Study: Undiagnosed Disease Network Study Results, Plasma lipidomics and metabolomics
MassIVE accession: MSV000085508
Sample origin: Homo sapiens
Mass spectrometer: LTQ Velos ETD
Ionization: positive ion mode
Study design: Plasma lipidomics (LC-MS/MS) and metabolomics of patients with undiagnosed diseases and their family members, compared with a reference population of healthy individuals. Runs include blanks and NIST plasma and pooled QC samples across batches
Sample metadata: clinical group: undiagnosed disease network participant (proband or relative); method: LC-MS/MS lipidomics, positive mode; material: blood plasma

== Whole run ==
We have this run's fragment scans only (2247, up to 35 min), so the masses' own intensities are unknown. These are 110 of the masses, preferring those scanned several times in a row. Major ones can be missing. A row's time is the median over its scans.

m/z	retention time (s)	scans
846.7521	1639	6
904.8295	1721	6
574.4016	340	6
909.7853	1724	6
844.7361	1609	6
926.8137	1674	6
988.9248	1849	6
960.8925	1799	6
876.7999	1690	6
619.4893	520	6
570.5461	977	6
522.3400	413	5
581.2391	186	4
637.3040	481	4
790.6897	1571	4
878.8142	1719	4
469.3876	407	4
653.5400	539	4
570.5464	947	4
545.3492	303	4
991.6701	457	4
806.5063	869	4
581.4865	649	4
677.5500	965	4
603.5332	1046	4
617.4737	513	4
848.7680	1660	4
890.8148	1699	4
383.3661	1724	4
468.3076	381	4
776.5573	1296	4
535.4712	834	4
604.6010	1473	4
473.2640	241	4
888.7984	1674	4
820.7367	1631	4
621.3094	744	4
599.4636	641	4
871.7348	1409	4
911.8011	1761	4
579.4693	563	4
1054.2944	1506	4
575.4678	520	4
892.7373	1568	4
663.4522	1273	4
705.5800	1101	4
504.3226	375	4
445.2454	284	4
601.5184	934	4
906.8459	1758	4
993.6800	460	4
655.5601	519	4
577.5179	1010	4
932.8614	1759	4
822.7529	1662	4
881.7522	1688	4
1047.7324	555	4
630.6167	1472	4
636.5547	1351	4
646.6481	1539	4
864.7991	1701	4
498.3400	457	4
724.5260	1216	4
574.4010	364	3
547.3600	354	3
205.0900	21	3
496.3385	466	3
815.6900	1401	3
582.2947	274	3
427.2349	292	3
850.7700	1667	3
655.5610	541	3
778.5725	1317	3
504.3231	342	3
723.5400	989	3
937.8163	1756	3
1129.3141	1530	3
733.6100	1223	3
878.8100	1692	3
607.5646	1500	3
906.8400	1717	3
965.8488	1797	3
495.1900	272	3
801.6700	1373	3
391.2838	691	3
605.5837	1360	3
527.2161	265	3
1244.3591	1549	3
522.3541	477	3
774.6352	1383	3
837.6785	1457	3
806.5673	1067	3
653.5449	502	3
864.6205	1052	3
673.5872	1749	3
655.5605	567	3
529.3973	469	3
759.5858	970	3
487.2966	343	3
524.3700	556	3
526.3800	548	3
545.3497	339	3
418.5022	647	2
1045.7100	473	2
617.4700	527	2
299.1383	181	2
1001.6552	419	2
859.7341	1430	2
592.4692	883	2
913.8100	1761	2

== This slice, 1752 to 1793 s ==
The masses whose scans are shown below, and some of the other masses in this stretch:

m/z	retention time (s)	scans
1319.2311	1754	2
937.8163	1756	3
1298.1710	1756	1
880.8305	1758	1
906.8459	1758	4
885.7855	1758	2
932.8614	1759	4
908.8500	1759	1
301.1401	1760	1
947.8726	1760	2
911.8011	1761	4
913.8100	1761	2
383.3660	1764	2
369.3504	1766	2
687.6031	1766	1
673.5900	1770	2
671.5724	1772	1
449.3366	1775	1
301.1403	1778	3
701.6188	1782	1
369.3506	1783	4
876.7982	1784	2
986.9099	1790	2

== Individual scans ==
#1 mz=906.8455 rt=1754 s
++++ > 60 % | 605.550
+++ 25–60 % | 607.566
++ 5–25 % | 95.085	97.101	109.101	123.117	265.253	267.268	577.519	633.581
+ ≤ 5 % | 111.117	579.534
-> Level 3: TG 54:1 | C57H108O6 | [M+NH4]+.
Annotated peaks: 95.085 C7H11+ | 97.101 C7H13+ | 109.101 C8H13+ | 111.117 C8H15+ | 123.117 C9H15+ | 265.253 C18H33O+ | 267.268 C18H35O+ | 577.519 C37H69O4+ | 579.534 C37H71O4+ | 605.550 C39H73O4+ | 607.566 C39H75O4+ | 633.581 C41H77O4+

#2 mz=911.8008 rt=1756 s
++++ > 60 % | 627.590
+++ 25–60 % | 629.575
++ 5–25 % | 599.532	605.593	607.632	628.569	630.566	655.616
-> Appears at about the same time as scan 1, and the two masses fit one molecule, C57H108O6, as [M+NH4]+ there and [M+Na]+ here. So this ion is probably C57H108NaO6+.

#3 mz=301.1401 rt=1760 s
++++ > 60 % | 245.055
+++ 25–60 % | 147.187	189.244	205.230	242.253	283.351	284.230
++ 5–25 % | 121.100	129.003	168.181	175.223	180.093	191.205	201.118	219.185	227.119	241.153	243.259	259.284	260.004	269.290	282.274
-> Best ion formula, uncertain: C16H22NaO4+. A better scan would help confirm this. Much of the strong signal is not assigned to this ion.

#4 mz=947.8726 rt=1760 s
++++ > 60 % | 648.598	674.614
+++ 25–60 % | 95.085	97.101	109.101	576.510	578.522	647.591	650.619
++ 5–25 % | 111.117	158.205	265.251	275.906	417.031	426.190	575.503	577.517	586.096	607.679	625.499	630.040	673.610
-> Best ion formula, uncertain: C59H115N2O6+. This ion alone may not settle the call. (p = 0.54).
Annotated peaks: 95.085 C7H11+ | 97.101 C7H13+ | 109.101 C8H13+ | 111.117 C8H15+ | 575.503 C37H67O4+ | 576.510 C37H68O4+• | 577.517 C37H69O4+ | 647.591 C37H79N2O6+

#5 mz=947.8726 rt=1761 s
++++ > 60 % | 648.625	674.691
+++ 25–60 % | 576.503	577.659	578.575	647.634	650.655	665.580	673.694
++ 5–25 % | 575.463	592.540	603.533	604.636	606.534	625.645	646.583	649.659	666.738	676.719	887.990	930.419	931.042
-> Best ion formula, uncertain: C59H115N2O6+. This ion alone may not settle the call. (p = 0.62).
Annotated peaks: 603.533 C39H71O4+ | 604.636 C41H82NO+ | 606.534 C37H70N2O4+• | 647.634 C43H83O3+ | 649.659 C42H85N2O2+ | 665.580 C40H77N2O5+ | 673.694 C45H89N2O+

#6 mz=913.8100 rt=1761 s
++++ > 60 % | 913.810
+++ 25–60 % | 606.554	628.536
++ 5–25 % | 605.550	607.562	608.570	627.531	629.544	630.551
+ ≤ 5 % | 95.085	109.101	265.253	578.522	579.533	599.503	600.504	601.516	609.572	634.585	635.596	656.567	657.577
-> Small ions: 109.101 C8H13+, 95.085 C7H11+.

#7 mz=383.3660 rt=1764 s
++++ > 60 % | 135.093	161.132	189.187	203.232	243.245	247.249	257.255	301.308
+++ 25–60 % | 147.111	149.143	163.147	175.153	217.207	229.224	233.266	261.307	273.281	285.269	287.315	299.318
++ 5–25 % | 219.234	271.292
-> Ion formula C28H47+; adduct and structure open. A better scan would help confirm this. Much of the strong signal is not assigned to this ion.

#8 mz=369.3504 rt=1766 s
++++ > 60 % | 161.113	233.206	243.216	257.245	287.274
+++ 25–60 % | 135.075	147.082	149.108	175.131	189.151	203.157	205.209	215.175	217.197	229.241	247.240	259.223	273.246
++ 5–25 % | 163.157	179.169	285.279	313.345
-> Best ion formula, uncertain: C27H45+. A better scan would help confirm this. Much of the strong signal is not assigned to this ion.

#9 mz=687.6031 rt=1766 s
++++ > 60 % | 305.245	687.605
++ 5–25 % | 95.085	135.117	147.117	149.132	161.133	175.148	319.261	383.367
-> [M+Na]+ of C46H80O2; probably SE 28:1/18:1, CCCCCCCCC=CCCCCCCCC(=O)OC1CCC2(C)C(=CCC3C2CCC2(C)C(C(C)CCC(C)C(C)C)CCC32)C1 or a near isomer. (p = 0.80). Likely class: Steroids and steroid derivatives.
Possible structures for C46H80O2 [M+Na]+ (probability): SE 28:1/18:1, CCCCCCCCC=CCCCCCCCC(=O)OC1CCC2(C)C(=CCC3C2CCC2(C)C(C(C)CCC(C)C(C)C)CCC32)C1, p=0.30 | CCCCCCCCC=CCCCCCCCC(=O)OC1CCC2(C)C(=CCC3C2CCC2(C)C(C(C)CCCC(C)CC)CCC32)C1, p=0.03 | none of these, p=0.67
Annotated peaks: 95.085 C7H11+ | 135.117 C10H15+ | 147.117 C11H15+ | 149.132 C11H17+ | 161.133 C12H17+ | 175.148 C13H19+ | 305.245 C18H34NaO2+ | 319.261 C19H36NaO2+ | 383.367 C28H47+ | 687.605 C46H80NaO2+ (precursor)

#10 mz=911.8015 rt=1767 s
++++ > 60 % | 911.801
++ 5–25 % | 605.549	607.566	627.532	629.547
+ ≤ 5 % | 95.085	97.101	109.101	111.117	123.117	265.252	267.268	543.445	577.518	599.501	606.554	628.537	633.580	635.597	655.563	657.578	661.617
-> This mass peaks at the same time as that of scan 1, and the two masses fit one molecule, C57H108O6, as [M+NH4]+ there and [M+Na]+ here. The ion is then C57H108NaO6+.
Annotated peaks: 95.085 C7H11+ | 97.101 C7H13+ | 109.101 C8H13+ | 111.117 C8H15+ | 123.117 C9H15+ | 265.252 C18H33O+ | 267.268 C18H35O+ | 599.501 C37H68NaO4+ | 607.566 C39H75O4+ | 627.532 C39H72NaO4+ | 629.547 C39H74NaO4+ | 635.597 C41H79O4+ | 655.563 C41H76NaO4+ | 657.578 C41H78NaO4+ | 911.801 C57H108NaO6+ (precursor)

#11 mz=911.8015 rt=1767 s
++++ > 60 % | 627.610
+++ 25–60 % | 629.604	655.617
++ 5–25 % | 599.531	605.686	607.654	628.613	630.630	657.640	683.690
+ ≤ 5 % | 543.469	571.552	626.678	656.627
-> This mass peaks at the same time as that of scan 1, and the two masses fit one molecule, C57H108O6, as [M+NH4]+ there and [M+Na]+ here. So this ion is probably C57H108NaO6+.

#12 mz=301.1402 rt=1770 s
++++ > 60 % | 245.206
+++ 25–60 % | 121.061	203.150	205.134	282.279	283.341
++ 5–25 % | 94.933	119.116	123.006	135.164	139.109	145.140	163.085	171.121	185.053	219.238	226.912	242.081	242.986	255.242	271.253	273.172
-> Best ion formula, uncertain: C16H22NaO4+. A better scan would help confirm this. Much of the strong signal is not assigned to this ion.

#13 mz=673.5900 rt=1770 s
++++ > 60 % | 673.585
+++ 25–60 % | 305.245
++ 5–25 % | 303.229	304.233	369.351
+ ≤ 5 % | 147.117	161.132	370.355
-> A weak lead: CE 18:1, C45H78O2, [M+Na]+. (p = 0.52).
Annotated peaks: 147.117 C11H15+ | 161.132 C12H17+ | 303.229 C18H32NaO2+ | 305.245 C18H34NaO2+ | 369.351 C27H45+ | 673.585 C45H78NaO2+ (precursor)

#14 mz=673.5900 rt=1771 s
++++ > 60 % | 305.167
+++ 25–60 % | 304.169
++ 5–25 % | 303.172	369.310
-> Ion formula C45H78NaO2+; adduct and structure open. A better scan would help confirm this. Much of the strong signal is not assigned to this ion.

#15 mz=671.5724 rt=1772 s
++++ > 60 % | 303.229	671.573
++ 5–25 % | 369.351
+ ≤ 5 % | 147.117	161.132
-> A weak lead: CE 18:2, C45H76O2, [M+Na]+. (p = 0.58).
Annotated peaks: 147.117 C11H15+ | 161.132 C12H17+ | 303.229 C18H32NaO2+ | 369.351 C27H45+ | 671.573 C45H76NaO2+ (precursor)

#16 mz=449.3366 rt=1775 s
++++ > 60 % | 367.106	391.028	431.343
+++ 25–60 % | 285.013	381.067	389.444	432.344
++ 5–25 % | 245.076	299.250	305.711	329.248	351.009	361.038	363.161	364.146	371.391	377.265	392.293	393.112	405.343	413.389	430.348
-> Best ion formula, uncertain: C26H45N2O4+. A better scan would help confirm this. Much of the strong signal is not assigned to this ion.

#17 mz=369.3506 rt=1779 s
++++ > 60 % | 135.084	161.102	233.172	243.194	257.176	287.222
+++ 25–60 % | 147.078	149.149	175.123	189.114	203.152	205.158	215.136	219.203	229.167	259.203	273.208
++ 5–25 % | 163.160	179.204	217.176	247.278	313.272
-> Best ion formula, uncertain: C27H45+. A better scan would help confirm this. Much of the strong signal is not assigned to this ion.

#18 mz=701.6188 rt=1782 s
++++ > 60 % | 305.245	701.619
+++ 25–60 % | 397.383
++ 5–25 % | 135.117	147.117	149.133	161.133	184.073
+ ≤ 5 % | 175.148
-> Small ions: 161.133 C12H17+, 149.133 C11H17+, 147.117 C11H15+, 135.117 C10H15+. Candidate ion formulas, none certain: C47H82NaO2+, score 0.11.

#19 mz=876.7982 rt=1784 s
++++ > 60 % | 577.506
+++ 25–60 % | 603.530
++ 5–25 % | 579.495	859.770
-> Ion formula C55H106NO6+; adduct and structure open. (p = 0.96). Likely class: Glycerolipids. A better scan would help confirm this.
Annotated peaks: 577.506 C36H67NO4+• | 579.495 C36H67O5+

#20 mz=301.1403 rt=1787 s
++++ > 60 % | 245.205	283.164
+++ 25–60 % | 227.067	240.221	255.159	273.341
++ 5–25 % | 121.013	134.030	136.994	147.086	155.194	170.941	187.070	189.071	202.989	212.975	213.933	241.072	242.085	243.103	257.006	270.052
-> Best ion formula, uncertain: C16H22NaO4+. A better scan would help confirm this. Much of the strong signal is not assigned to this ion.

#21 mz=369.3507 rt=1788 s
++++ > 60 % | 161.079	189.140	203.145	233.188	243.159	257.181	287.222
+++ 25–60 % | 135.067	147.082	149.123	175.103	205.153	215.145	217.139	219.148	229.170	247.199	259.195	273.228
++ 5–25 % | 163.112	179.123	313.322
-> Ion formula C27H45+; adduct and structure open. A better scan would help confirm this. Much of the strong signal is not assigned to this ion.

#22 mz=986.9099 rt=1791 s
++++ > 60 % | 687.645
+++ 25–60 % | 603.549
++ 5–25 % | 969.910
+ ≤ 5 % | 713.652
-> Ion formula C63H120NO6+; adduct and structure open. A better scan would help confirm this.

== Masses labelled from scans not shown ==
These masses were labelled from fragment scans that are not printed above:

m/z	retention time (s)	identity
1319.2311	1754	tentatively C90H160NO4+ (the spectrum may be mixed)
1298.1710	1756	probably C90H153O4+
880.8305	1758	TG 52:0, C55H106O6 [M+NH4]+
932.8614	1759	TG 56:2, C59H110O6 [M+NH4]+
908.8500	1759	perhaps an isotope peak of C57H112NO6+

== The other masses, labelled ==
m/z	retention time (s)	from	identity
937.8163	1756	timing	probably [M+Na]+ of the molecule that gives 932.8614 (TG 56:2)
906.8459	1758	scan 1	TG 54:1, C57H108O6 [M+NH4]+
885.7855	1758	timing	probably [M+Na]+ of the molecule that gives 880.8305 (TG 52:0)
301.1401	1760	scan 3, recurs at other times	tentatively C16H22NaO4+ (the spectrum may be mixed) (perhaps background, or a peak's tail)
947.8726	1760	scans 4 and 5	tentatively C59H115N2O6+
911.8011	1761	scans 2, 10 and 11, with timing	probably [M+Na]+ of the molecule that gives 906.8459 (TG 54:1)
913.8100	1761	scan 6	unknown
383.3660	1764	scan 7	probably C28H47+ (the spectrum may be mixed)
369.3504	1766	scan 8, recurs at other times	tentatively C27H45+ (the spectrum may be mixed) (perhaps background, or a peak's tail)
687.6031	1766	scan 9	likely SE 28:1/18:1 or an isomer, C46H80O2 [M+Na]+
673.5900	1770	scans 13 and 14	tentatively CE 18:1, C45H78O2 [M+Na]+
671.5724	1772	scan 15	tentatively CE 18:2, C45H76O2 [M+Na]+
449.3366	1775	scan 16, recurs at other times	tentatively C26H45N2O4+ (the spectrum may be mixed) (perhaps background, or a peak's tail)
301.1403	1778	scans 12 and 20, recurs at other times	tentatively C16H22NaO4+ (the spectrum may be mixed) (perhaps background, or a peak's tail)
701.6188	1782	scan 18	unknown
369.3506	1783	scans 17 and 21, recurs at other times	tentatively C27H45+ (the spectrum may be mixed) (perhaps background, or a peak's tail)
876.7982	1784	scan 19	probably C55H106NO6+
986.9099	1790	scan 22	probably C63H120NO6+

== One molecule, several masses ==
- At 1758 s, 2 masses probably come from one molecule, TG 52:0 (C55H106O6): 880.8305 [M+NH4]+ and 885.7855 [M+Na]+.
- At 1758 s, 2 masses probably come from one molecule, TG 54:1 (C57H108O6): 906.8459 [M+NH4]+ and 911.8011 [M+Na]+.
- At 1759 s, 2 masses probably come from one molecule, TG 56:2 (C59H110O6): 932.8614 [M+NH4]+ and 937.8163 [M+Na]+.